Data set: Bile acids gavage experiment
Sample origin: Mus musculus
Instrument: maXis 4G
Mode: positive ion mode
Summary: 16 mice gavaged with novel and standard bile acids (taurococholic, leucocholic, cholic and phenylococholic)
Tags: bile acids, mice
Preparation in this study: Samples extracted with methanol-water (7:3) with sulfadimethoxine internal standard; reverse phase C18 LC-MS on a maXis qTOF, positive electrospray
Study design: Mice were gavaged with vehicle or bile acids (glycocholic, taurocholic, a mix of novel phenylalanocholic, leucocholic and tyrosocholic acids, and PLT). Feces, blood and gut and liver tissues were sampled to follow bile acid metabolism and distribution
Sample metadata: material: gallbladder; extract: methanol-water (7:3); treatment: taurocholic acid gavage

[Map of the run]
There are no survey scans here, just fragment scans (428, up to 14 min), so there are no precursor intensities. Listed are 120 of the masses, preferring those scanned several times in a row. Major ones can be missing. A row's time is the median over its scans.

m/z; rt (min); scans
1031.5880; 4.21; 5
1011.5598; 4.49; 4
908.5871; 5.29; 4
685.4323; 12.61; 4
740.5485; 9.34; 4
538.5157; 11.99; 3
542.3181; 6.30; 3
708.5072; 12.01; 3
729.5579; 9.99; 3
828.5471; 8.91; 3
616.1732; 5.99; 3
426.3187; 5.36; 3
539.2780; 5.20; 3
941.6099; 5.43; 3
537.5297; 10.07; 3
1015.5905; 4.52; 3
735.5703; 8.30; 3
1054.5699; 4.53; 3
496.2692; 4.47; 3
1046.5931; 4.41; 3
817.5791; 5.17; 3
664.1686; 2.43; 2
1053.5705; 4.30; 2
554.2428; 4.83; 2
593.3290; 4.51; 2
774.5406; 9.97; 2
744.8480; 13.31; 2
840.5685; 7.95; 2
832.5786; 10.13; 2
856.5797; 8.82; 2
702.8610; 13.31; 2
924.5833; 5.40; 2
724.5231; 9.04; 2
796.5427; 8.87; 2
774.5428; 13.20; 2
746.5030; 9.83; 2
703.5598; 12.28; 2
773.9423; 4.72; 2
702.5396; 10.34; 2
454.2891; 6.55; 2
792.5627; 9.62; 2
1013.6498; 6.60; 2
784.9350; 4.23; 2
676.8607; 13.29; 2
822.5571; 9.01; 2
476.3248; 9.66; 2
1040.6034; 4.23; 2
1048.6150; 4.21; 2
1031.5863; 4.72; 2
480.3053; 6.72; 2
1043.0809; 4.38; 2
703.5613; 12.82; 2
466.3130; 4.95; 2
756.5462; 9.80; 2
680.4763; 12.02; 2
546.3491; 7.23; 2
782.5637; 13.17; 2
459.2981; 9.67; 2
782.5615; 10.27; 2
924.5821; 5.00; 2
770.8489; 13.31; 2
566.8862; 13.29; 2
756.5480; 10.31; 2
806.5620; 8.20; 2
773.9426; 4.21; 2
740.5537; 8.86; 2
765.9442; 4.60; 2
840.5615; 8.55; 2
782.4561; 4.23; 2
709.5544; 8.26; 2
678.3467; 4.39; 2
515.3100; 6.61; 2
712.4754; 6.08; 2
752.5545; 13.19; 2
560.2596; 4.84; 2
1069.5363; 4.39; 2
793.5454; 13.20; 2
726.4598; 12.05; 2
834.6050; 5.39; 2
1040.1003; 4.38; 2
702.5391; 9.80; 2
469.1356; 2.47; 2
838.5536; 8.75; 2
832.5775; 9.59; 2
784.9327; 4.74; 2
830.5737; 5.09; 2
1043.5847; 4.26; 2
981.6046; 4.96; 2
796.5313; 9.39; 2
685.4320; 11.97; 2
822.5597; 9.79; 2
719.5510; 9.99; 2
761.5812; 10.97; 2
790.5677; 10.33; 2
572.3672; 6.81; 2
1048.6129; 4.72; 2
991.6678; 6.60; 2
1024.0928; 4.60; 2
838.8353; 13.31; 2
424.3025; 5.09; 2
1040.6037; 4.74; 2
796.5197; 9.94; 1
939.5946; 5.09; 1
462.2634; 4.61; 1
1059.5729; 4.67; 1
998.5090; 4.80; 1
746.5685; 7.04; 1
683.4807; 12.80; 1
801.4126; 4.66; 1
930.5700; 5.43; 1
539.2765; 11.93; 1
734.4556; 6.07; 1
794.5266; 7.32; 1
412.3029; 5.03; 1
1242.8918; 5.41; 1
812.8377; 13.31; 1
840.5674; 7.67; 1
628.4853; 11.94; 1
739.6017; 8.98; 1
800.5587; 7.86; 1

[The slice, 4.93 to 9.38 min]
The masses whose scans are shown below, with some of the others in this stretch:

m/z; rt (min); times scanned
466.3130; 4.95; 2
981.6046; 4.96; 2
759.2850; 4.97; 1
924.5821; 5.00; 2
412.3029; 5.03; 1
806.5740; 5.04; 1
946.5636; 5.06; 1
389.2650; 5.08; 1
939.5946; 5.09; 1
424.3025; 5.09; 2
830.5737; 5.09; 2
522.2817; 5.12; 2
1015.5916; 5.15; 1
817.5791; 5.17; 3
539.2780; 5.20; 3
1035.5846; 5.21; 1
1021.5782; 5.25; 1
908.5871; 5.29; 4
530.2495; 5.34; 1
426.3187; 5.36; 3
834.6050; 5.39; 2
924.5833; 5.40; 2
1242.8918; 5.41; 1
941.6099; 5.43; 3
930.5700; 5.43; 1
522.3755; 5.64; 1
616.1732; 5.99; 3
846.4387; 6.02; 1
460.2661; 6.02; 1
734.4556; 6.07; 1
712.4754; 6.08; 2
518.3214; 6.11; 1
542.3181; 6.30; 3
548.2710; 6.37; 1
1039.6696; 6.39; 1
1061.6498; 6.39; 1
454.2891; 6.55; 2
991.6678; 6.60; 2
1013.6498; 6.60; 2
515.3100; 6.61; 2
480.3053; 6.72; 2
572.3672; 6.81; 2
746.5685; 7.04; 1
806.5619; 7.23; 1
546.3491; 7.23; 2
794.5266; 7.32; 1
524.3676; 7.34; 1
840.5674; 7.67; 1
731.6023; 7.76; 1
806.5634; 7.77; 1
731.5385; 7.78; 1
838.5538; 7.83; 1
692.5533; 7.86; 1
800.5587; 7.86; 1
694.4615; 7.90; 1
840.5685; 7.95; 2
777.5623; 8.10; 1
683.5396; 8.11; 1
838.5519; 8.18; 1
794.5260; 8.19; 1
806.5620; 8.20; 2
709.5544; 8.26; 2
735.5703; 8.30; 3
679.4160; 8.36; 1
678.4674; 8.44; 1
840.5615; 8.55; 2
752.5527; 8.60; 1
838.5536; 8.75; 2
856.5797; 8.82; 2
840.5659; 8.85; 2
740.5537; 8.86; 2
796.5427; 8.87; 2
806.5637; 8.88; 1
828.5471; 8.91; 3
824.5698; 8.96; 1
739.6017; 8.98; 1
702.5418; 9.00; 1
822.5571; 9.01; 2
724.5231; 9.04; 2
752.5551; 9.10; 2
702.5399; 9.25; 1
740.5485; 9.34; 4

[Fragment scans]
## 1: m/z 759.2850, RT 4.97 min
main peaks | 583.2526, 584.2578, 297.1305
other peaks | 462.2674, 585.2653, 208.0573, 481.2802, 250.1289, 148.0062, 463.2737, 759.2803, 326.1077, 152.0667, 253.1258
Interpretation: Likely formula C39H42N4O12 ([M+H]+, ion C39H43N4O12+). Class: Tetrapyrroles and derivatives.
Peak formulas, by exact mass: 759.2803 C39H43N4O12+ precursor; 463.2737 C32H35N2O+; 326.1077 C11H20NO10+; 297.1305 C10H21N2O8+; 250.1289 C10H20NO6+; 208.0573 C5H10N3O6+; 152.0667 C3H10N3O4+

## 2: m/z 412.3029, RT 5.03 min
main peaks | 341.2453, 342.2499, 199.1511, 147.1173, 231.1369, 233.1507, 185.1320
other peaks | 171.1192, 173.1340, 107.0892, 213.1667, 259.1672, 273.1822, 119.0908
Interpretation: Ion formula probably C23H42NO5+. Some main peaks are unassigned, so the spectrum may be mixed.

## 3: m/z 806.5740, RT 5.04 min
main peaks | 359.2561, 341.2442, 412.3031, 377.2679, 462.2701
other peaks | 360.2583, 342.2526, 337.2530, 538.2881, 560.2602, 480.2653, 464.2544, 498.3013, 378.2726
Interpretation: Ion formula probably C46H80NO10+. This ion alone may not settle the call.

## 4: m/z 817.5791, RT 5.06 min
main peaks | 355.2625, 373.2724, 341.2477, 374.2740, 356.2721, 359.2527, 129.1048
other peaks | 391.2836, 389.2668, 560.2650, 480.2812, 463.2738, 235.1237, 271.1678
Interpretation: Ion formula probably C48H81O10+.
Peak formulas, by exact mass: 391.2836 C24H39O4+; 373.2724 C24H37O3+; 356.2721 C24H36O2+•; 355.2625 C24H35O2+; 341.2477 C23H33O2+

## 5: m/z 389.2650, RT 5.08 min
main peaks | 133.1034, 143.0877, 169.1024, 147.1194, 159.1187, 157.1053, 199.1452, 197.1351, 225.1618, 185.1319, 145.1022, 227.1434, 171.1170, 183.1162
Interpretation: Ion formula C24H37O4+; adduct and structure open. Some main peaks are unassigned, so the spectrum may be mixed.

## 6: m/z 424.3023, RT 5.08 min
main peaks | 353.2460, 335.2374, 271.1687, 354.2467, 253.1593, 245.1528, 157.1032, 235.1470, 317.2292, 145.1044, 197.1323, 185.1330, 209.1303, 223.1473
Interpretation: Ion formula C24H42NO5+; adduct and structure open. A better scan would help confirm this. Some main peaks are unassigned, so the spectrum may be mixed.

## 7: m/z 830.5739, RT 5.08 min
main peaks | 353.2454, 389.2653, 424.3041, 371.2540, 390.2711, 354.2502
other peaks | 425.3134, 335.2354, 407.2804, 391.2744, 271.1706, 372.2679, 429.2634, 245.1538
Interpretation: Ion formula C48H80NO10+; adduct and structure open. This ion alone may not settle the call.

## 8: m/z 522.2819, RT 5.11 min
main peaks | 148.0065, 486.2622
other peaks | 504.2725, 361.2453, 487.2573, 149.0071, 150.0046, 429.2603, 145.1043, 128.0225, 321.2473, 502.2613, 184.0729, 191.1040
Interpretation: Likely formula C26H45NO6S ([M+Na]+, ion C26H45NNaO6S+).
Peak formulas, by exact mass: 429.2603 C24H38NaO5+; 321.2473 C17H37O3S+; 191.1040 C10H16NaO2+; 148.0065 C4H6NO3S+; 145.1043 C8H17S+
Chance of each structure for C26H45NO6S [M+Na]+: 0.28 Taurodeoxycholic acid, CC(CCC(=O)NCCS(=O)(=O)O)C1CCC2C3CCC4CC(O)CCC4(C)C3CC(O)C12C; 0.06 CC(CCC(=O)NCCS(=O)(=O)O)C1CCC2C1C(C)CC1C2C(O)CC2CC(O)CCC21C; 0.66 something else

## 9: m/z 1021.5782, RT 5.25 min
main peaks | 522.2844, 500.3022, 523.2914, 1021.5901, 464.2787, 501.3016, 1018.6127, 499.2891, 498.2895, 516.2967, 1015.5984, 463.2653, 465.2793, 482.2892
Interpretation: Ion formula C52H90N2NaO12S2+; adduct and structure open. A better scan would help confirm this.

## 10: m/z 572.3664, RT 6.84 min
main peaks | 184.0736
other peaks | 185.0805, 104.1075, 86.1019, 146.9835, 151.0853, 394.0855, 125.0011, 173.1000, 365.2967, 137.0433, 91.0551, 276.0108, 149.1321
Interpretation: Lipid LPC 22:4 (C30H54NO7P, [M+H]+); chains and positions are not fixed.
Peak formulas, by exact mass: 185.0805 C9H13O4+; 184.0736 C5H15NO4P+; 149.1321 C11H17+; 146.9835 C4H4O4P+; 104.1075 C5H14NO+; 91.0551 C7H7+

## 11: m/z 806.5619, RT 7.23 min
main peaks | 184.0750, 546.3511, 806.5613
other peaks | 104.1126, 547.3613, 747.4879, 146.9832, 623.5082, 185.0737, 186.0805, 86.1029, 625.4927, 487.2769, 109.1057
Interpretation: Ion formula C46H81NO8P+; adduct and structure open. A better scan would help confirm this.
Peak formulas, by exact mass: 806.5613 C46H81NO8P+ precursor; 184.0750 C12H10NO+

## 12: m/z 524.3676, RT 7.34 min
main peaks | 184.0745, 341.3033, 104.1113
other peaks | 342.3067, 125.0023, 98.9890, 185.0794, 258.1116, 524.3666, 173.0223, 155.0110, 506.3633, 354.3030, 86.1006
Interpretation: Ion formula C26H55NO7P+; adduct and structure open. A better scan would help confirm this.

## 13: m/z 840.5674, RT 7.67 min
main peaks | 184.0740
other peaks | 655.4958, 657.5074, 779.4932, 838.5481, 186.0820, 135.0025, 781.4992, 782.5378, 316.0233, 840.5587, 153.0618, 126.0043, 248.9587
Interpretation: Ion formula probably C46H83NO10P+.
Peak formulas, by exact mass: 781.4992 C43H74O10P+; 655.4958 C41H67O6+; 184.0740 C5H15NO4P+; 126.0043 CH4NO6+

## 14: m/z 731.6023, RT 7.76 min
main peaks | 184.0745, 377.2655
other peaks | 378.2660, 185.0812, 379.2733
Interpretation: [M+H]+ of SM 36:1;O2, C41H83N2O6P (rule-based lipid annotation). Sum composition; the individual chains are not resolved.

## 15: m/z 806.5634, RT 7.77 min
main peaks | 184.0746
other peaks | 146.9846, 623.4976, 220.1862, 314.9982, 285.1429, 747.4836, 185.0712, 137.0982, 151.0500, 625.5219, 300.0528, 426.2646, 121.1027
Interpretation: Ion formula C46H81NO8P+; adduct and structure open.

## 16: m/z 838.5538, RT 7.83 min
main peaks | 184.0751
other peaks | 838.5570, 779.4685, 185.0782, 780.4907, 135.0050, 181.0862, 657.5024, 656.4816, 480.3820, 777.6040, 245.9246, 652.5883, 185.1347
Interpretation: Ion formula probably C46H81NO10P+. Class: Glycerophospholipids.
Peak formulas, by exact mass: 838.5570 C46H81NO10P+ precursor; 657.5024 C41H70O4P+; 656.4816 C40H67NO4P+; 652.5883 C40H78NO5+; 184.0751 C12H10NO+; 181.0862 C10H13O3+

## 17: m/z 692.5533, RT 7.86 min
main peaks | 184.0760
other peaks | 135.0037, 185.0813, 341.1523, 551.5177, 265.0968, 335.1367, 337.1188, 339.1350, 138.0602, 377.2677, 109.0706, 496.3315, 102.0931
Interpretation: Lipid LPC 30:0 (C38H78NO7P, [M+H]+); chains and positions are not fixed.
Peak formulas, by exact mass: 377.2677 C23H37O4+; 184.0760 C12H10NO+

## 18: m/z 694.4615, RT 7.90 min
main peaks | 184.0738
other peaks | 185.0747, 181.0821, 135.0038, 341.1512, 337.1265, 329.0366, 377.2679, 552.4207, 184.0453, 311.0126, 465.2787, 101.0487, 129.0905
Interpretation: Ion formula probably C35H69NO10P+.
Peak formulas, by exact mass: 377.2679 C23H37O4+; 341.1512 C17H26O5P+; 337.1265 C10H26O10P+; 184.0738 C5H15NO4P+; 184.0453 C4H10NO7+; 129.0905 C7H13O2+
Chance of each structure for C35H69NO10P [M]+: 0.15 CCCCCCCCCCCC(=O)OC1C(COP(=O)(O)OCC[N+](C)(C)C)OC(OC)C1OC(=O)CCCCCCCCCCC; 0.85 something else

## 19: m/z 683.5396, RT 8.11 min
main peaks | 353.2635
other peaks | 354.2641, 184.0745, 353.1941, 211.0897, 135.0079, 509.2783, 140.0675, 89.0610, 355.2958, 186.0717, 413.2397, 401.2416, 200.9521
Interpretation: Ion formula probably C38H76NaO8+. A better scan would help confirm this.

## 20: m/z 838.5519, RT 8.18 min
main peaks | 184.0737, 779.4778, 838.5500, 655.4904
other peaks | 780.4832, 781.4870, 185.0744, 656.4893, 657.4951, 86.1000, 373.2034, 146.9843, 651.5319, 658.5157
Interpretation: Ion formula probably C46H81NO10P+. A better scan would help confirm this.
Peak formulas, by exact mass: 838.5500 C46H81NO10P+ precursor; 781.4870 C42H72NO10P+•; 655.4904 C34H72O9P+; 184.0737 C5H15NO4P+

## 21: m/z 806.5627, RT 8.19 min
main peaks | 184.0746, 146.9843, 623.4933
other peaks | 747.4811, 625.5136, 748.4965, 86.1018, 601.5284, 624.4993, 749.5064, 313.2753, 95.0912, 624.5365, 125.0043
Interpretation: Ion formula C46H81NO8P+; adduct and structure open.

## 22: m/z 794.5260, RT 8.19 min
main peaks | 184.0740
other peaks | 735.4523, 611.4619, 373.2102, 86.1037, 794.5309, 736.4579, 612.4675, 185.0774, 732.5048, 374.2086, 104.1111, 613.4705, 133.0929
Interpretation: Ion formula probably C44H77NO9P+.
Peak formulas, by exact mass: 794.5309 C44H77NO9P+ precursor; 184.0740 C5H15NO4P+

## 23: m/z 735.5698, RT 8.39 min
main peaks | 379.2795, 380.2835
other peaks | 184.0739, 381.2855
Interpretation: Ion formula probably C42H80NaO8+. A better scan would help confirm this.

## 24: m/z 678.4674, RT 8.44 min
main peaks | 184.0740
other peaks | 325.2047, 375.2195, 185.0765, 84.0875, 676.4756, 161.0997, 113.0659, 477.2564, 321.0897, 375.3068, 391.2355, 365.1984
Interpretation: Likely the lipid PC 27:1;O (C35H68NO9P, [M+H]+). This ion alone may not settle the call.
Peak formulas, by exact mass: 325.2047 C21H27NO2+•; 321.0897 C16H18O5P+; 184.0740 C5H15NO4P+

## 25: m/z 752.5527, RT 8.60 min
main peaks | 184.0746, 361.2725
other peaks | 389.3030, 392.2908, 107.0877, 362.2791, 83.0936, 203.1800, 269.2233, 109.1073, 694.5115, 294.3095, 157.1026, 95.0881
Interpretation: Ion formula C43H79NO7P+; adduct and structure open.

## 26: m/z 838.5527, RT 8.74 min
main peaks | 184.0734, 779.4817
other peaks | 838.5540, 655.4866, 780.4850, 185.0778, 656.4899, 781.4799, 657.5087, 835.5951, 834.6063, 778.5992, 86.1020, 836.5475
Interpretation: Tentatively the lipid PC 38:6;O2 (C46H80NO10P, [M+H]+). A better scan would help confirm this.
Peak formulas, by exact mass: 780.4850 C42H71NO10P+; 655.4866 C41H68O4P+; 184.0734 C5H15NO4P+

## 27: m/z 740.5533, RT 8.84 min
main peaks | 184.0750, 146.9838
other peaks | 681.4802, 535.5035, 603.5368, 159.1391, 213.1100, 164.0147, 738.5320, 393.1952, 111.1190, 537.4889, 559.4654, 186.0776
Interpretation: Likely the lipid PC O-34:4 (C42H78NO7P, [M+H]+).
Peak formulas, by exact mass: 603.5368 C39H71O4+; 184.0750 C12H10NO+; 146.9838 C4H4O4P+

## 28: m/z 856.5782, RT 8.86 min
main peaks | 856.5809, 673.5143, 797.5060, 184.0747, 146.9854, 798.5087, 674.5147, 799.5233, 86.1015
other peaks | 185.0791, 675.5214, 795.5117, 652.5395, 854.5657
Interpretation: Likely formula C48H84NO8P ([M+Na]+, ion C48H84NNaO8P+).
Peak formulas, by exact mass: 856.5809 C48H84NNaO8P+ precursor; 799.5233 C45H77NaO8P+; 798.5087 C44H74NNaO8P+; 652.5395 C37H76NNaO4P+

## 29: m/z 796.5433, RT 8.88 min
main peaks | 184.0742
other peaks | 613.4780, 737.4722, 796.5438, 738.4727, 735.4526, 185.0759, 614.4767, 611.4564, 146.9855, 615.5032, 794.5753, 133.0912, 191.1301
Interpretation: Likely formula C44H78NO9P ([M+H]+, ion C44H79NO9P+). Class: Glycerophospholipids.
Peak formulas, by exact mass: 796.5438 C44H79NO9P+ precursor; 738.4727 C40H69NO9P+; 184.0742 C5H15NO4P+

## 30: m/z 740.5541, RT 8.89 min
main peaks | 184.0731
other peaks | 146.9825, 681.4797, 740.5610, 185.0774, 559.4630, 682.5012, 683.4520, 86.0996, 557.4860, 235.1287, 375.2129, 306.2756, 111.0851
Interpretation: Likely the lipid PC O-34:4 (C42H78NO7P, [M+H]+).
Peak formulas, by exact mass: 740.5610 C42H79NO7P+ precursor; 184.0731 C5H15NO4P+

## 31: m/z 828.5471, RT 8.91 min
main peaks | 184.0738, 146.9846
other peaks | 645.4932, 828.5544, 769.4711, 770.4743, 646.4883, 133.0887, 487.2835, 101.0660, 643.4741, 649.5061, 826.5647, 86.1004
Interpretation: Ion formula probably C46H80NNaO8P+. This ion alone may not settle the call.
Peak formulas, by exact mass: 828.5544 C46H80NNaO8P+ precursor; 770.4743 C42H70NNaO8P+; 643.4741 C43H63O4+; 487.2835 C25H44O7P+; 146.9846 C4H4O4P+

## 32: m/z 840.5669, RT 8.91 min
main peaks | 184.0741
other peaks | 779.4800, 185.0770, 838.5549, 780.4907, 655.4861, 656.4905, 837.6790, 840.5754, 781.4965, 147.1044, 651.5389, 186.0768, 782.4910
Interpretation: Ion formula probably C46H83NO10P+.
Peak formulas, by exact mass: 840.5754 C46H83NO10P+ precursor; 656.4905 C40H66NO6+; 184.0741 C5H15NO4P+

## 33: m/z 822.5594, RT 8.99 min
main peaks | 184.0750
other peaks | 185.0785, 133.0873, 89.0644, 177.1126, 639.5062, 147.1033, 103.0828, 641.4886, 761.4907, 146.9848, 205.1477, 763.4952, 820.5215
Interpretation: Likely formula C46H80NO9P ([M+H]+, ion C46H81NO9P+). Class: Glycerophospholipids.
Peak formulas, by exact mass: 641.4886 C37H70O6P+; 184.0750 C12H10NO+; 146.9848 C4H4O4P+

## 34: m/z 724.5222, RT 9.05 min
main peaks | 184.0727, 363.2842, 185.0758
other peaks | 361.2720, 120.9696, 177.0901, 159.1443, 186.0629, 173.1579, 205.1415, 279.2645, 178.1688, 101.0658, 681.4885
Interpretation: Ion formula C41H75NO7P+; adduct and structure open. A better scan would help confirm this.
Peak formulas, by exact mass: 681.4885 C39H70O7P+; 184.0727 C5H15NO4P+; 120.9696 C2H2O4P+

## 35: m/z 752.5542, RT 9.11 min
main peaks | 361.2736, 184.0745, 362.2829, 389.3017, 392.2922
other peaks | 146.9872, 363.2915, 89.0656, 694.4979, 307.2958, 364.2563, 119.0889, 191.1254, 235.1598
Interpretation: Ion formula C43H79NO7P+; adduct and structure open.
Peak formulas, by exact mass: 392.2922 C20H43NO4P+; 361.2736 C23H37O3+; 184.0745 C5H15NO4P+

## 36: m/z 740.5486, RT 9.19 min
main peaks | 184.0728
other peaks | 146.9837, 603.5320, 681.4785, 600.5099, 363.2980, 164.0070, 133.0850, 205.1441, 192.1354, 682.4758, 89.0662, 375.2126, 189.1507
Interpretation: Ion formula probably C40H80NNaO7P+. This ion alone may not settle the call.
Peak formulas, by exact mass: 682.4758 C36H70NNaO7P+; 603.5320 C37H72NaO4+; 205.1441 C10H21O4+; 192.1354 C10H19NNaO+; 146.9837 C4H4O4P+

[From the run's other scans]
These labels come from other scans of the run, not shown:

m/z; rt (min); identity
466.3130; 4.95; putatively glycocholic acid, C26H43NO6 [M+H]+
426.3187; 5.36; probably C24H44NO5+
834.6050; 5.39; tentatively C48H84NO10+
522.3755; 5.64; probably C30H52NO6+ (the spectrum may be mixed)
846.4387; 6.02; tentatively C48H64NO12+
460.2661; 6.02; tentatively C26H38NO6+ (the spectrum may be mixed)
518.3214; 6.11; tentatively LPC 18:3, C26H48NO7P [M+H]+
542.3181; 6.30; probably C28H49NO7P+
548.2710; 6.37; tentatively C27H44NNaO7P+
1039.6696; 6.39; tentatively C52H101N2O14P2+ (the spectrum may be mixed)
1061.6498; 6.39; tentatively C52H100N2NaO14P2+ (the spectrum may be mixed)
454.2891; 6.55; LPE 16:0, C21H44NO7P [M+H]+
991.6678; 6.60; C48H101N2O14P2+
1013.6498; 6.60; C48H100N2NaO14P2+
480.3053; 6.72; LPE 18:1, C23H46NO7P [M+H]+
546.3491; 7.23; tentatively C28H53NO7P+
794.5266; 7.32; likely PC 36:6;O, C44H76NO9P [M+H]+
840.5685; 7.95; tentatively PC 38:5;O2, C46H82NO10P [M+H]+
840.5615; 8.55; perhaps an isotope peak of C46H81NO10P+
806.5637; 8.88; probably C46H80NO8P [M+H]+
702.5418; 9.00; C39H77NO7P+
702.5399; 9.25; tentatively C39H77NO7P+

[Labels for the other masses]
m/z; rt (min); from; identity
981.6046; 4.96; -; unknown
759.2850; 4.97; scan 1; probably C39H42N4O12 [M+H]+
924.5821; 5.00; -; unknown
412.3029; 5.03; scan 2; tentatively C23H42NO5+ (the spectrum may be mixed)
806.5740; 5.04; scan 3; tentatively C46H80NO10+
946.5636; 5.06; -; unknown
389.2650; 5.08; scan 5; probably C24H37O4+ (the spectrum may be mixed)
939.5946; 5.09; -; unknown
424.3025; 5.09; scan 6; probably C24H42NO5+ (the spectrum may be mixed)
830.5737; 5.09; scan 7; probably C48H80NO10+
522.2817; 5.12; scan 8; probably C26H45NO6S [M+Na]+
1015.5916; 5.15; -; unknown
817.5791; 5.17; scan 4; tentatively C48H81O10+
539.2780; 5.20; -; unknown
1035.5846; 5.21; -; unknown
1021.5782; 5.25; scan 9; probably C52H90N2NaO12S2+
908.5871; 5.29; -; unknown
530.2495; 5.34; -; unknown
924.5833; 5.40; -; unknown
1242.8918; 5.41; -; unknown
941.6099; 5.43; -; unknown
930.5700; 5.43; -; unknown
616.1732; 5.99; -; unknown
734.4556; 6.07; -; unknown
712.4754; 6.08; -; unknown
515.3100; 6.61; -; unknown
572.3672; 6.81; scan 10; LPC 22:4, C30H54NO7P [M+H]+
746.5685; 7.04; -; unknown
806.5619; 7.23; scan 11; probably C46H81NO8P+
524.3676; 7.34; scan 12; probably C26H55NO7P+
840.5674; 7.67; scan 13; tentatively C46H83NO10P+
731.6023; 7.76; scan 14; SM 36:1;O2, C41H83N2O6P [M+H]+
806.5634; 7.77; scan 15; probably C46H81NO8P+
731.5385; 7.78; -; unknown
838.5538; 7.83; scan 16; tentatively C46H81NO10P+
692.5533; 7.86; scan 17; LPC 30:0, C38H78NO7P [M+H]+
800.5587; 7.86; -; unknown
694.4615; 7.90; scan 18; tentatively C35H69NO10P+
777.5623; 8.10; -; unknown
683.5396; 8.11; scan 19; tentatively C38H76NaO8+
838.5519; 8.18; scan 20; tentatively C46H81NO10P+
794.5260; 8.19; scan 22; tentatively C44H77NO9P+
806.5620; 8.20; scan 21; probably C46H81NO8P+
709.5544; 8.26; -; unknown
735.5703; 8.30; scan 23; tentatively C42H80NaO8+
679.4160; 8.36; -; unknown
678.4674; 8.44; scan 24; likely PC 27:1;O, C35H68NO9P [M+H]+
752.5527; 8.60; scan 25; probably C43H79NO7P+
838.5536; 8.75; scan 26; tentatively PC 38:6;O2, C46H80NO10P [M+H]+
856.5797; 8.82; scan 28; probably C48H84NO8P [M+Na]+
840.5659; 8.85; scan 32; tentatively C46H83NO10P+
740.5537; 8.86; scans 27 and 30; likely PC O-34:4, C42H78NO7P [M+H]+
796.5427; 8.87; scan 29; probably C44H78NO9P [M+H]+
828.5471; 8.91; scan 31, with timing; probably [M+Na]+ of the molecule that gives 806.5637 (C46H80NO8P)
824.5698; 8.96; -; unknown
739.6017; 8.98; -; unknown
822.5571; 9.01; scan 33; probably C46H80NO9P [M+H]+
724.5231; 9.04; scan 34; probably C41H75NO7P+
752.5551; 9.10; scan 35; C43H79NO7P+
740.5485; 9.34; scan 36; tentatively C40H80NNaO7P+

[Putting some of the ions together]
- At 8.88 min, 2 masses probably come from one molecule, C46H80NO8P: 806.5637 [M+H]+ and 828.5471 [M+Na]+.